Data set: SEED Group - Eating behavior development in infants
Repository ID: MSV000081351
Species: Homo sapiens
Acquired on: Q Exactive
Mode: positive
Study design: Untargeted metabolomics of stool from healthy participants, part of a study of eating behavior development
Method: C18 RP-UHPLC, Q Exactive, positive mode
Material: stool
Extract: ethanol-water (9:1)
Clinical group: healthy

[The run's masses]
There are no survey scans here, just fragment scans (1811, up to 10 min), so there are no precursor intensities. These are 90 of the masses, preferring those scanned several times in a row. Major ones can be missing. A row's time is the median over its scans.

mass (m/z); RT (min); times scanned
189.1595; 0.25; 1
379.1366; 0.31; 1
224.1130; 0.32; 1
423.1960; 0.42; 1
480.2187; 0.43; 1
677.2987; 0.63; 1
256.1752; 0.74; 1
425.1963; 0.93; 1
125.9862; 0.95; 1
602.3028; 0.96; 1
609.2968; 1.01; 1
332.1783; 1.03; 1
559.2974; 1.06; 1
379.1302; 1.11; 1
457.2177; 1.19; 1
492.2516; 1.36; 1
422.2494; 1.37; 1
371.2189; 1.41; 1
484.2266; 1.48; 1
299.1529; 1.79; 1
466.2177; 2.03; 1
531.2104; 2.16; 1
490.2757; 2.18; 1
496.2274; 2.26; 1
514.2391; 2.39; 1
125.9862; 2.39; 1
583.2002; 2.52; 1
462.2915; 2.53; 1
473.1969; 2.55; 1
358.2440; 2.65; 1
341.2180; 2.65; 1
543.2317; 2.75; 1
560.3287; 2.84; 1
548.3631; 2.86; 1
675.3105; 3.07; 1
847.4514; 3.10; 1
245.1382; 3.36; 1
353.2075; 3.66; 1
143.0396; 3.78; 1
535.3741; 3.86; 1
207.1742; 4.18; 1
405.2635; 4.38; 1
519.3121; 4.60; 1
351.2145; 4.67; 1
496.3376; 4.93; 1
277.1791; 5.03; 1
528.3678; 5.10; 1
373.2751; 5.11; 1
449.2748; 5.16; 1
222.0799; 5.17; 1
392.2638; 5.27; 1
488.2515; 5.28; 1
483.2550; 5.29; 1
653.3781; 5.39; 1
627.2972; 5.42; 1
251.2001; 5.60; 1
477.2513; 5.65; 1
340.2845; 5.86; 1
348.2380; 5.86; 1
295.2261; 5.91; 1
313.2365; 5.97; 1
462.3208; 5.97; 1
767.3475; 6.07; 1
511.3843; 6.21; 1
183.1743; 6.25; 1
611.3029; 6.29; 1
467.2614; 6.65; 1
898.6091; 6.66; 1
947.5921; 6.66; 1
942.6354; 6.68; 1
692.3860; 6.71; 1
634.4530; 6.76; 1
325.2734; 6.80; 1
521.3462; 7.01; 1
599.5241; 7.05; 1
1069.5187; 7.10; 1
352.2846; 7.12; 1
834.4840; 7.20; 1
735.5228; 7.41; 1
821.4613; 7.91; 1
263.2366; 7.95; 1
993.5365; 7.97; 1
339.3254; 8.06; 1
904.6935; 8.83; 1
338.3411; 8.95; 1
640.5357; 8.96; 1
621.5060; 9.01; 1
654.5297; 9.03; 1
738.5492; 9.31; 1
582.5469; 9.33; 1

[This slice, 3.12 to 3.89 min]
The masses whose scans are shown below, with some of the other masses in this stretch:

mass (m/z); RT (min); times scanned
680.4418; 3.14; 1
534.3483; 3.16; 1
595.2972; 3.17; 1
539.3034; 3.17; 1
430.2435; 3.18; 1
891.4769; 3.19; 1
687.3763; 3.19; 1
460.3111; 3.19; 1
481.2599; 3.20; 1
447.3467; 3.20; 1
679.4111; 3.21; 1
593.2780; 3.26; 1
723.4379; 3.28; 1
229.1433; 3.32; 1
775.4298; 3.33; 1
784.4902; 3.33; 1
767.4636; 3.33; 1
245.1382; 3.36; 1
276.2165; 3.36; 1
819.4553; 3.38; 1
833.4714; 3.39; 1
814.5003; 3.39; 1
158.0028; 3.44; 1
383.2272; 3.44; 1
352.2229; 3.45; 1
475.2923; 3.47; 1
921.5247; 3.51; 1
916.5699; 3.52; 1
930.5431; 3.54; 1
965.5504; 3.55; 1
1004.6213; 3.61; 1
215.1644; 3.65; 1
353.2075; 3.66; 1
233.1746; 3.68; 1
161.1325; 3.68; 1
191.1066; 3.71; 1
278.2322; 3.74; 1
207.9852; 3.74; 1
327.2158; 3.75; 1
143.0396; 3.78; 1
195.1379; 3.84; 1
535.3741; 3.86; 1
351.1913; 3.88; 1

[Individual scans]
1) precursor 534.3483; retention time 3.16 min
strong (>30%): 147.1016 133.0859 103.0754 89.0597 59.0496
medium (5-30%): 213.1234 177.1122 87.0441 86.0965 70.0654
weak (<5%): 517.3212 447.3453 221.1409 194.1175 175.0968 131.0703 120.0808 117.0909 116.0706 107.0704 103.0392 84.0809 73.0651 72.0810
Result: Likely COCCOCCOCCOCCOCCOCCOCCOCCOCCOCCOCCO (C23H48O12, [M+NH4]+). Likely class: Organooxygen compounds.
Possible structures for C23H48O12 [M+NH4]+ (probability):
- COCCOCCOCCOCCOCCOCCOCCOCCOCCOCCOCCO (0.72)
- not listed (0.28)
Peak formulas, by exact mass:
- 177.1122 = C8H17O4+
- 147.1016 = C7H15O3+ (piece *CCOCCOCCOC)
- 133.0859 = C6H13O3+
- 131.0703 = C6H11O3+
- 117.0909 = C6H13O2+
- 103.0754 = C5H11O2+ (piece *CCOCCOC)
- 89.0597 = C4H9O2+
- 87.0441 = C4H7O2+
- 59.0496 = C3H7O+

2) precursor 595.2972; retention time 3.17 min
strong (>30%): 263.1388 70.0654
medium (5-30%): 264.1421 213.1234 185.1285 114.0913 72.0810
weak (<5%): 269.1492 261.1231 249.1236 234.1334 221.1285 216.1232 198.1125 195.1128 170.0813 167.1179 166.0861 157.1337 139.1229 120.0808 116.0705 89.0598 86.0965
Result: Small ions: 114.0913 C6H12NO+, 72.0810 C4H10N+, 70.0654 C4H8N+. Often a marker: 70.0654 (proline immonium); isomers are possible.

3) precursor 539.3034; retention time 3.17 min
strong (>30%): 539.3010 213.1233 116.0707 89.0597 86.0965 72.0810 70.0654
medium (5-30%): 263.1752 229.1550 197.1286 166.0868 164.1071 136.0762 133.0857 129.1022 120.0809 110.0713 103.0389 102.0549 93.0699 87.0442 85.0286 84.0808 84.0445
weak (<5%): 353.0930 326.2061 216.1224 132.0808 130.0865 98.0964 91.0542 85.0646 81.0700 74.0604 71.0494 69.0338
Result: Elutes with scan 1, and the two masses fit one molecule, C23H48O12, as [M+NH4]+ there and [M+Na]+ here. From this scan alone: Tentative formulas, best first: C21H43N6O10+, score 0.17. Small ions: 166.0868 C9H12NO2+, 164.1071 C10H14NO+, 136.0762 C8H10NO+, 130.0865 C6H12NO2+, 129.1022 C6H13N2O+, 120.0809 C8H10N+, 116.0707 C5H10NO2+, 110.0713 C5H8N3+, 103.0389 C4H7O3+, 102.0549 C4H8NO2+, 98.0964 C6H12N+, 93.0699 C7H9+, 91.0542 C7H7+, 89.0597 C4H9O2+, 87.0442 C4H7O2+, 86.0965 C5H12N+, 85.0286 C4H5O2+, 84.0808 C5H10N+, 84.0445 C4H6NO+, 81.0700 C6H9+, 74.0604 C3H8NO+, 72.0810 C4H10N+, 71.0494 C4H7O+, 70.0654 C4H8N+, 69.0338 C4H5O+. Often a marker: 136.0762 (tyrosine immonium), 120.0809 (phenylalanine immonium), 110.0713 (histidine immonium); isomers are possible.

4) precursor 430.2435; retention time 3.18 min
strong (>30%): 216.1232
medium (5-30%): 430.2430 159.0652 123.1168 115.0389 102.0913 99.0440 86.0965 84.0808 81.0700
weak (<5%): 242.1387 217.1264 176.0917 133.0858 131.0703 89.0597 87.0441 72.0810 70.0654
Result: Likely COC(=O)CCC(=O)OCCN1C(C)(C)CC(OC(=O)CCC(=O)OC)CC1(C)C (C21H35NO8, [M+H]+). Likely class: Carboxylic acids and derivatives.
Possible structures for C21H35NO8 [M+H]+ (probability):
- COC(=O)CCC(=O)OCCN1C(C)(C)CC(OC(=O)CCC(=O)OC)CC1(C)C (0.77)
- not listed (0.23)
Peak formulas, by exact mass:
- 430.2430 = C21H36NO8+ (precursor)
- 216.1232 = C10H18NO4+
- 159.0652 = C7H11O4+ (piece *CCOC(=O)CCC(=O)OC)
- 123.1168 = C9H15+
- 115.0389 = C5H7O3+ (piece *C(=O)CCC(=O)OC)
- 102.0913 = C5H12NO+
- 99.0440 = C5H7O2+
- 89.0597 = C4H9O2+ (piece *CCC(=O)OC)
- 86.0965 = C5H12N+
- 84.0808 = C5H10N+ tetrahydropyridinium (piperidine type)
- 81.0700 = C6H9+
- 70.0654 = C4H8N+

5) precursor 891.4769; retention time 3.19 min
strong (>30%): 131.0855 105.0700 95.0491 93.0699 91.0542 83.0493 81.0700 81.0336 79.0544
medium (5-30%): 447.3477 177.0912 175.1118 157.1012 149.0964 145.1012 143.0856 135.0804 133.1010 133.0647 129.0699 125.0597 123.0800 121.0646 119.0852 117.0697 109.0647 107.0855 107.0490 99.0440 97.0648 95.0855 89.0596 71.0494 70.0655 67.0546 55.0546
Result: Small ions: 157.1012 C12H13+, 149.0964 C10H13O+, 145.1012 C11H13+, 143.0856 C11H11+, 135.0804 C9H11O+, 133.1010 C10H13+, 131.0855 C10H11+, 129.0699 C10H9+, 125.0597 C7H9O2+, 119.0852 C9H11+, 117.0697 C9H9+, 109.0647 C7H9O+, 107.0855 C8H11+, 107.0490 C7H7O+, 105.0700 C8H9+, 99.0440 C5H7O2+, 97.0648 C6H9O+, 95.0855 C7H11+, 95.0491 C6H7O+, 93.0699 C7H9+, 91.0542 C7H7+, 89.0596 C4H9O2+, 83.0493 C5H7O+, 81.0700 C6H9+, 81.0336 C5H5O+, 79.0544 C6H7+, 71.0494 C4H7O+, 70.0655 C4H8N+, 67.0546 C5H7+, 55.0546 C4H7+. Often a marker: 91.0542 (benzyl or tropylium); isomers are possible.

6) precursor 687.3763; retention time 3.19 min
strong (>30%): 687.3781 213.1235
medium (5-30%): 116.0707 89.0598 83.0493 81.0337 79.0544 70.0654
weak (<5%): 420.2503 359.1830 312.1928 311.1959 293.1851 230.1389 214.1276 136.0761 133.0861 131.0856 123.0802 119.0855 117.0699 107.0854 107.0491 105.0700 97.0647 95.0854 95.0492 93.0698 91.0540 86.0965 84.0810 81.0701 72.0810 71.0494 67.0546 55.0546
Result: Small ions: 136.0761 C8H10NO+, 133.0861 C6H13O3+, 131.0856 C10H11+, 119.0855 C9H11+, 117.0699 C9H9+, 116.0707 C5H10NO2+, 107.0854 C8H11+, 107.0491 C7H7O+, 105.0700 C8H9+, 97.0647 C6H9O+, 95.0854 C7H11+, 95.0492 C6H7O+, 93.0698 C7H9+, 91.0540 C7H7+, 89.0598 C4H9O2+, 86.0965 C5H12N+, 84.0810 C5H10N+, 83.0493 C5H7O+, 81.0701 C6H9+, 81.0337 C5H5O+, 79.0544 C6H7+, 72.0810 C4H10N+, 71.0494 C4H7O+, 70.0654 C4H8N+, 67.0546 C5H7+, 55.0546 C4H7+. Often a marker: 89.0598 (polyethylene glycol unit), 70.0654 (proline immonium); isomers are possible.

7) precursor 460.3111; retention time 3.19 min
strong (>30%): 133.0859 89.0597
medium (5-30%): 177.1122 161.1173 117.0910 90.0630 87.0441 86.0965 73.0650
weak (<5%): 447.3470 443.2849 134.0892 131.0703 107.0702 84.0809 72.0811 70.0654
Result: Likely PEG-10EO, CCOCCOCCOCCOCCOCCOCCOCCOCCOCCO (C20H42O10, [M+NH4]+). Likely class: Organooxygen compounds.
Possible structures for C20H42O10 [M+NH4]+ (probability):
- PEG-10EO, CCOCCOCCOCCOCCOCCOCCOCCOCCOCCO (0.73)
- not listed (0.27)
Peak formulas, by exact mass:
- 177.1122 = C8H17O4+
- 161.1173 = C8H17O3+ (piece *CCOCCOCCOCC)
- 133.0859 = C6H13O3+
- 117.0910 = C6H13O2+ (piece *CCOCCOCC)
- 89.0597 = C4H9O2+
- 87.0441 = C4H7O2+
- 73.0650 = C4H9O+ (piece *CCOCC)

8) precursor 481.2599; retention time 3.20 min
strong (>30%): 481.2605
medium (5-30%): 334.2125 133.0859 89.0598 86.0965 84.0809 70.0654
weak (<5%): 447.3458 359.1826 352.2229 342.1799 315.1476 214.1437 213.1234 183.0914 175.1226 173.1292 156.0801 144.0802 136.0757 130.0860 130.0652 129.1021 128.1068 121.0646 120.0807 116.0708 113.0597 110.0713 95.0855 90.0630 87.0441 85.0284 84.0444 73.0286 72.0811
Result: Small ions: 156.0801 C11H10N+, 144.0802 C10H10N+, 136.0757 C8H10NO+, 133.0859 C6H13O3+, 130.0652 C9H8N+, 129.1021 C6H13N2O+, 121.0646 C8H9O+, 120.0807 C8H10N+, 116.0708 C5H10NO2+, 113.0597 C6H9O2+, 110.0713 C5H8N3+, 95.0855 C7H11+, 89.0598 C4H9O2+, 87.0441 C4H7O2+, 86.0965 C5H12N+, 85.0284 C4H5O2+, 84.0809 C5H10N+, 84.0444 C4H6NO+, 73.0286 C3H5O2+, 72.0811 C4H10N+, 70.0654 C4H8N+. Often a marker: 136.0757 (tyrosine immonium), 133.0859 (polyethylene glycol unit), 120.0807 (phenylalanine immonium); isomers are possible.

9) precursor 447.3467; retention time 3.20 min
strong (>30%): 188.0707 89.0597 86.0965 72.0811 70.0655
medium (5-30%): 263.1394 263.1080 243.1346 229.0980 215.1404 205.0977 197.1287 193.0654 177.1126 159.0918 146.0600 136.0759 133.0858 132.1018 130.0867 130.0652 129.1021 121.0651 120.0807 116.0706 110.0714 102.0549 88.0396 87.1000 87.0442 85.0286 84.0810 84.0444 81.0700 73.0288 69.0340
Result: Small ions: 159.0918 C10H11N2+, 136.0759 C8H10NO+, 133.0858 C6H13O3+, 132.1018 C6H14NO2+, 130.0867 C6H12NO2+, 130.0652 C9H8N+, 129.1021 C6H13N2O+, 121.0651 C8H9O+, 120.0807 C8H10N+, 116.0706 C5H10NO2+, 110.0714 C5H8N3+, 102.0549 C4H8NO2+, 89.0597 C4H9O2+, 88.0396 C3H6NO2+, 87.0442 C4H7O2+, 86.0965 C5H12N+, 85.0286 C4H5O2+, 84.0810 C5H10N+, 84.0444 C4H6NO+, 81.0700 C6H9+, 73.0288 C3H5O2+, 72.0811 C4H10N+, 70.0655 C4H8N+, 69.0340 C4H5O+. Often a marker: 159.0918 (tryptophan immonium), 133.0858 (polyethylene glycol unit), 110.0714 (histidine immonium); isomers are possible.

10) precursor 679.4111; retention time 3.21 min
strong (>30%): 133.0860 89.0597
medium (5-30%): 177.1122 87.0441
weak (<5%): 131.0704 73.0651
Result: Likely HO-PEG15-OH, OCCOCCOCCOCCOCCOCCOCCOCCOCCOCCOCCOCCOCCOCCOCCO (C30H62O16, [M+H]+). Likely class: Organooxygen compounds.
Possible structures for C30H62O16 [M+H]+ (probability):
- HO-PEG15-OH, OCCOCCOCCOCCOCCOCCOCCOCCOCCOCCOCCOCCOCCOCCOCCO (0.86)
- not listed (0.14)
Peak formulas, by exact mass:
- 177.1122 = C8H17O4+ (piece *CCOCCOCCOCCO)
- 133.0860 = C6H13O3+ (piece *CCOCCOCCO)
- 131.0704 = C6H11O3+
- 89.0597 = C4H9O2+ (piece *CCOCCO)
- 87.0441 = C4H7O2+

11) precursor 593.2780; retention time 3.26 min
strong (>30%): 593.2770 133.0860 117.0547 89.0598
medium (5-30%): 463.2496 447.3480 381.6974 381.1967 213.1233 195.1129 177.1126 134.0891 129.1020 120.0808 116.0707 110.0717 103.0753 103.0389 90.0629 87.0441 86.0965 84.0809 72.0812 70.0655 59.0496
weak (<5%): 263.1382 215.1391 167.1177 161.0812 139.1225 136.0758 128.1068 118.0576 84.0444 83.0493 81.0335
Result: Small ions: 133.0860 C6H13O3+, 120.0808 C8H10N+, 117.0547 C5H9O3+, 116.0707 C5H10NO2+, 103.0753 C5H11O2+, 103.0389 C4H7O3+, 89.0598 C4H9O2+, 87.0441 C4H7O2+, 86.0965 C5H12N+, 84.0809 C5H10N+, 72.0812 C4H10N+, 70.0655 C4H8N+, 59.0496 C3H7O+. Often a marker: 133.0860 (polyethylene glycol unit), 89.0598 (polyethylene glycol unit), 86.0965 (leucine or isoleucine immonium); isomers are possible.

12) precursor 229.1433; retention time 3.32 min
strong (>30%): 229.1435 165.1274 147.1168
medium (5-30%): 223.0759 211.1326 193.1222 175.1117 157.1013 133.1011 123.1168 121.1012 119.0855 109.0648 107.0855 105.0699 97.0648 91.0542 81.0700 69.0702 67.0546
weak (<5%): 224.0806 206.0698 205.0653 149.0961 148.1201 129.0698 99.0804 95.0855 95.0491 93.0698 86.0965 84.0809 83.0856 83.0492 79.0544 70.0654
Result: Likely the lipid FA 12:2;O2 (C12H20O4, [M+H]+).
Peak formulas, by exact mass:
- 229.1435 = C12H21O4+ (precursor)
- 211.1326 = C12H19O3+ (H2O lost)
- 193.1222 = C12H17O2+ (2 H2O lost)
- 175.1117 = C12H15O+ (3 H2O lost)
- 165.1274 = C11H17O+ (CH2O2 + H2O lost)
- 157.1013 = C12H13+
- 147.1168 = C11H15+
- 133.1011 = C10H13+
- 123.1168 = C9H15+ (C3H6O4 lost)
- 119.0855 = C9H11+
- 109.0648 = C7H9O+ (C5H12O3 lost)
- 107.0855 = C8H11+ (C4H10O4 lost)
- 105.0699 = C8H9+
- 97.0648 = C6H9O+ (C6H12O3 lost)
- 95.0855 = C7H11+ (C5H10O4 lost)
- 93.0698 = C7H9+ (C5H12O4 lost)
- 91.0542 = C7H7+
- 81.0700 = C6H9+ (C6H12O4 lost)
- 69.0702 = C5H9+ (C7H12O4 lost)
- 67.0546 = C5H7+ (C7H14O4 lost)

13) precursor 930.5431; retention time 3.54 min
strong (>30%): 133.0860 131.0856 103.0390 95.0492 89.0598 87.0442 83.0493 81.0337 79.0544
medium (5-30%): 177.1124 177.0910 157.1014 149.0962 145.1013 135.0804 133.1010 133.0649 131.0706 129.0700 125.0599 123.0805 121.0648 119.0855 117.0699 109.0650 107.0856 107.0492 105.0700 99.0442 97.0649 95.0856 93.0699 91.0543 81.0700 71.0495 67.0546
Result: Small ions: 157.1014 C12H13+, 149.0962 C10H13O+, 145.1013 C11H13+, 135.0804 C9H11O+, 133.1010 C10H13+, 133.0860 C6H13O3+, 131.0856 C10H11+, 131.0706 C6H11O3+, 129.0700 C10H9+, 125.0599 C7H9O2+, 123.0805 C8H11O+, 121.0648 C8H9O+, 119.0855 C9H11+, 117.0699 C9H9+, 109.0650 C7H9O+, 107.0856 C8H11+, 107.0492 C7H7O+, 105.0700 C8H9+, 103.0390 C4H7O3+, 99.0442 C5H7O2+, 97.0649 C6H9O+, 95.0856 C7H11+, 95.0492 C6H7O+, 93.0699 C7H9+, 91.0543 C7H7+, 89.0598 C4H9O2+, 87.0442 C4H7O2+, 83.0493 C5H7O+, 81.0700 C6H9+, 81.0337 C5H5O+, 79.0544 C6H7+, 71.0495 C4H7O+, 67.0546 C5H7+. Often a marker: 133.0860 (polyethylene glycol unit), 91.0543 (benzyl or tropylium), 89.0598 (polyethylene glycol unit); isomers are possible.

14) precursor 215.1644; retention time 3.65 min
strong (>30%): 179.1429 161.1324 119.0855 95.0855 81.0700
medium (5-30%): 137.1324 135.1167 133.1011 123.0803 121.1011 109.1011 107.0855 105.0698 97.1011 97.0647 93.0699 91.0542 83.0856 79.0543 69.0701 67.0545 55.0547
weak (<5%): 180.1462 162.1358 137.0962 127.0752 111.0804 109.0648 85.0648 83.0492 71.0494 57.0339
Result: Likely formula C12H22O3 ([M+H]+, ion C12H23O3+).
Peak formulas, by exact mass:
- 179.1429 = C12H19O+ (2 H2O lost)
- 161.1324 = C12H17+ (3 H2O lost)
- 137.1324 = C10H17+ (C2H6O3 lost)
- 137.0962 = C9H13O+
- 135.1167 = C10H15+
- 133.1011 = C10H13+
- 119.0855 = C9H11+
- 109.1011 = C8H13+ (C4H10O3 lost)
- 109.0648 = C7H9O+
- 107.0855 = C8H11+
- 105.0698 = C8H9+
- 97.1011 = C7H13+ (C5H10O3 lost)
- 97.0647 = C6H9O+ (C6H14O2 lost)
- 95.0855 = C7H11+ (C5H12O3 lost)
- 93.0699 = C7H9+
- 91.0542 = C7H7+
- 85.0648 = C5H9O+ (C7H14O2 lost)
- 83.0856 = C6H11+ (C6H12O3 lost)
- 83.0492 = C5H7O+ (C7H16O2 lost)
- 81.0700 = C6H9+ (C6H14O3 lost)
- 79.0543 = C6H7+
- 71.0494 = C4H7O+ (C8H16O2 lost)
- 69.0701 = C5H9+ (C7H14O3 lost)
- 67.0545 = C5H7+ (C7H16O3 lost)
- 57.0339 = C3H5O+ (C9H18O2 lost)
- 55.0547 = C4H7+ (C8H16O3 lost)

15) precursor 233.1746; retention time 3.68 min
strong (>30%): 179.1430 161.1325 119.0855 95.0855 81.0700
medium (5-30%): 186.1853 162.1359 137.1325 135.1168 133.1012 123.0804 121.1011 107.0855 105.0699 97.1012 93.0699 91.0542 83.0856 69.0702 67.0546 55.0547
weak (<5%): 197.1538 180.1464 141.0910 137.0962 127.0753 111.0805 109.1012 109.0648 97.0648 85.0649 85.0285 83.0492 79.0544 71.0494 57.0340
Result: Likely formula C12H24O4 ([M+H]+, ion C12H25O4+).
Possible structures for C12H24O4 [M+H]+ (probability):
- 11,12-dihydroxydodecanoic acid, O=C(O)CCCCCCCCCC(O)CO (0.04)
- O=C(O)CCCCC(O)CCCCCCO (in silico) (0.03)
- O=C(O)CCCCCC(O)CCCCCO (in silico) (0.03)
- not listed (0.90)
Peak formulas, by exact mass:
- 179.1430 = C12H19O+ (3 H2O lost)
- 161.1325 = C12H17+
- 137.1325 = C10H17+
- 135.1168 = C10H15+
- 133.1012 = C10H13+
- 123.0804 = C8H11O+
- 119.0855 = C9H11+
- 109.1012 = C8H13+
- 107.0855 = C8H11+
- 105.0699 = C8H9+
- 97.1012 = C7H13+ (C5H12O4 lost)
- 97.0648 = C6H9O+
- 95.0855 = C7H11+
- 93.0699 = C7H9+
- 91.0542 = C7H7+
- 83.0856 = C6H11+ (C6H14O4 lost)
- 83.0492 = C5H7O+
- 81.0700 = C6H9+
- 79.0544 = C6H7+
- 71.0494 = C4H7O+ (C8H18O3 lost)
- 69.0702 = C5H9+ (C7H16O4 lost)
- 67.0546 = C5H7+
- 57.0340 = C3H5O+ (C9H20O3 lost)
- 55.0547 = C4H7+ (C8H18O4 lost)

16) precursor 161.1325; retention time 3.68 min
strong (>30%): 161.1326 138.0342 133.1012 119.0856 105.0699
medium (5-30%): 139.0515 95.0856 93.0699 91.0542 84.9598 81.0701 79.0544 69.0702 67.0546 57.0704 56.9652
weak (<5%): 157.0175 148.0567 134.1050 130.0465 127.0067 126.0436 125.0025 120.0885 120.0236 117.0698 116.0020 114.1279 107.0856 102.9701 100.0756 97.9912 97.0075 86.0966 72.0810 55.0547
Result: Ion formula C12H17+; adduct and structure open. Possibly formed in the source.
Peak formulas, by exact mass:
- 161.1326 = C12H17+ (precursor)
- 133.1012 = C10H13+ (C2H4 lost)
- 119.0856 = C9H11+ (C3H6 lost)
- 105.0699 = C8H9+ (C4H8 lost)
- 95.0856 = C7H11+ (C5H6 lost)
- 93.0699 = C7H9+ (C5H8 lost)
- 91.0542 = C7H7+ (C5H10 lost)
- 81.0701 = C6H9+ (C6H8 lost)
- 79.0544 = C6H7+ (C6H10 lost)
- 69.0702 = C5H9+ (C7H8 lost)
- 67.0546 = C5H7+ (C7H10 lost)
- 57.0704 = C4H9+ (C8H8 lost)
- 55.0547 = C4H7+ (C8H10 lost)

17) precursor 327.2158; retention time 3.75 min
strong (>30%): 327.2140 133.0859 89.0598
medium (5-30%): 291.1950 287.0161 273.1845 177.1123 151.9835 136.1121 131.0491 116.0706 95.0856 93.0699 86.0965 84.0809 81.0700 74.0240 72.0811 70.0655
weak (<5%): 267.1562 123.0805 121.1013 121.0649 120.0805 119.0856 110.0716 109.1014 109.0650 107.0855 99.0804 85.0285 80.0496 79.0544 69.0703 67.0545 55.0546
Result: Losses from the precursor: 2 H2O to 291.1950. Small ions: 136.1121 C9H14N+, 133.0859 C6H13O3+, 116.0706 C5H10NO2+, 95.0856 C7H11+, 93.0699 C7H9+, 89.0598 C4H9O2+, 86.0965 C5H12N+, 84.0809 C5H10N+, 81.0700 C6H9+, 74.0240 C2H4NO2+, 72.0811 C4H10N+, 70.0655 C4H8N+. Often a marker: 133.0859 (polyethylene glycol unit), 89.0598 (polyethylene glycol unit); isomers are possible.

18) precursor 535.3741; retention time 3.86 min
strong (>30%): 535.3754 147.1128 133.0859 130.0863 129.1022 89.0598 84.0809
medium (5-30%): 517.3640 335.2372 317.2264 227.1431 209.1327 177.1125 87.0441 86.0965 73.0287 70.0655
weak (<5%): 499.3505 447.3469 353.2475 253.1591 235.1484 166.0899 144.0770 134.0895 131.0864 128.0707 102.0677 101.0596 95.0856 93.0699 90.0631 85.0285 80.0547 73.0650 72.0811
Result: Likely formula C30H50N2O6 ([M+H]+, ion C30H51N2O6+). Likely class: Steroids and steroid derivatives.
Possible structures for C30H50N2O6 [M+H]+ (probability):
- CC(CCC(=O)NC(CCCCN)C(=O)O)C1CCC2C3C(=O)CC4CC(O)CCC4(C)C3CC(O)C12C (in silico) (0.12)
- not listed (0.88)
Peak formulas, by exact mass:
- 535.3754 = C30H51N2O6+ (precursor)
- 517.3640 = C30H49N2O5+ (H2O lost)
- 447.3469 = C28H47O4+ (C2H4N2O2 lost)
- 253.1591 = C18H21O+
- 235.1484 = C18H19+
- 227.1431 = C16H19O+
- 209.1327 = C16H17+
- 147.1128 = C6H15N2O2+
- 130.0863 = C6H12NO2+
- 129.1022 = C6H13N2O+
- 128.0707 = C6H10NO2+
- 101.0596 = C5H9O2+
- 95.0856 = C7H11+
- 93.0699 = C7H9+
- 87.0441 = C4H7O2+
- 86.0965 = C5H12N+
- 84.0809 = C5H10N+
- 73.0650 = C4H9O+
- 73.0287 = C3H5O2+
- 72.0811 = C4H10N+
- 70.0655 = C4H8N+

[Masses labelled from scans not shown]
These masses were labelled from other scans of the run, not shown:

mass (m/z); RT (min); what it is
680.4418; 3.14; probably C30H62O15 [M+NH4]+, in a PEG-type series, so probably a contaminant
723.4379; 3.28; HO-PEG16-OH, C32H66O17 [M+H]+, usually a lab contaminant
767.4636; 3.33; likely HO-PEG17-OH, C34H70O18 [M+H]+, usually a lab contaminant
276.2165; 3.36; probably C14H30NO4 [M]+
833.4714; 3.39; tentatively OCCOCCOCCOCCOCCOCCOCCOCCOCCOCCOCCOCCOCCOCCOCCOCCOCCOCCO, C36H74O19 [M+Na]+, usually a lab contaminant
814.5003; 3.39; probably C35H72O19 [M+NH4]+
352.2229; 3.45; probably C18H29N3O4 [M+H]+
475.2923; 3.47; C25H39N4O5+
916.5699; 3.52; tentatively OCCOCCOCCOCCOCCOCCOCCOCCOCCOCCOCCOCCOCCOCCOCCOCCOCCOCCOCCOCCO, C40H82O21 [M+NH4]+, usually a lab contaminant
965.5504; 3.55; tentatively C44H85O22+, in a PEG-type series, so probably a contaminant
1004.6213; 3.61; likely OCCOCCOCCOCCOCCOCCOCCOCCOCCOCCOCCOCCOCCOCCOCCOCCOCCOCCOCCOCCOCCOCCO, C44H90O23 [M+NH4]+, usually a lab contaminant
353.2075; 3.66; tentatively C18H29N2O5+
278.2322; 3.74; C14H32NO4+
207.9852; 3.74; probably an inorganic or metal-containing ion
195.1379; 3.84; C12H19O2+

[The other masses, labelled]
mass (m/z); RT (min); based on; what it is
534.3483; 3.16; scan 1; likely COCCOCCOCCOCCOCCOCCOCCOCCOCCOCCOCCO, C23H48O12 [M+NH4]+, usually a lab contaminant
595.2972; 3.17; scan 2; unlabelled
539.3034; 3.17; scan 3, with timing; probably [M+Na]+ of the molecule that gives 534.3483 (likely COCCOCCOCCOCCOCCOCCOCCOCCOCCOCCOCCO), usually a lab contaminant
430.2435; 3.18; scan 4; likely COC(=O)CCC(=O)OCCN1C(C)(C)CC(OC(=O)CCC(=O)OC)CC1(C)C, C21H35NO8 [M+H]+, usually a lab contaminant
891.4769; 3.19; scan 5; unlabelled
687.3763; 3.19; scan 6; unlabelled
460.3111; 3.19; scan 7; likely PEG-10EO, C20H42O10 [M+NH4]+, usually a lab contaminant
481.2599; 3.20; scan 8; unlabelled
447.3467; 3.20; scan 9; unlabelled
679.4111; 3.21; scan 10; likely HO-PEG15-OH, C30H62O16 [M+H]+, usually a lab contaminant
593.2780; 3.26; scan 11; unlabelled
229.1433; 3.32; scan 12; likely FA 12:2;O2, C12H20O4 [M+H]+
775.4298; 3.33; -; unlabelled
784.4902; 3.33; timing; probably [M+NH4]+ of the molecule that gives 767.4636 (likely HO-PEG17-OH), usually a lab contaminant
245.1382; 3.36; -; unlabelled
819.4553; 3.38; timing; probably [M+Na]+ of the molecule that gives 814.5003 (C35H72O19)
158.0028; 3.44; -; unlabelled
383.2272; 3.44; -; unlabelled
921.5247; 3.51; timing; probably [M+Na]+ of the molecule that gives 916.5699 (C40H82O21), usually a lab contaminant
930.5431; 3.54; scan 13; unlabelled
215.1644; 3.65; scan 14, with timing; probably [M+H-H2O]+ of the molecule that gives 233.1746 (C12H24O4)
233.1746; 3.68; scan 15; probably C12H24O4 [M+H]+
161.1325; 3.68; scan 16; C12H17+
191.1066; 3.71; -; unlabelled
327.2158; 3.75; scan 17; unlabelled
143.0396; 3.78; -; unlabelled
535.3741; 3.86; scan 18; probably C30H50N2O6 [M+H]+
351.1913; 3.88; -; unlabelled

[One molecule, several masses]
- At 3.16 min, 2 masses probably come from one molecule, likely COCCOCCOCCOCCOCCOCCOCCOCCOCCOCCOCCO (C23H48O12), usually a lab contaminant: 534.3483 [M+NH4]+ and 539.3034 [M+Na]+.
- At 3.33 min, 2 masses probably come from one molecule, likely HO-PEG17-OH (C34H70O18), usually a lab contaminant: 767.4636 [M+H]+ and 784.4902 [M+NH4]+.
- At 3.39 min, 2 masses probably come from one molecule, C35H72O19: 814.5003 [M+NH4]+ and 819.4553 [M+Na]+.
- At 3.52 min, 2 masses probably come from one molecule, tentatively OCCOCCOCCOCCOCCOCCOCCOCCOCCOCCOCCOCCOCCOCCOCCOCCOCCOCCOCCOCCO (C40H82O21), usually a lab contaminant: 916.5699 [M+NH4]+ and 921.5247 [M+Na]+.
- At 3.68 min, 2 masses probably come from one molecule, C12H24O4: 233.1746 [M+H]+ and 215.1644 [M+H-H2O]+.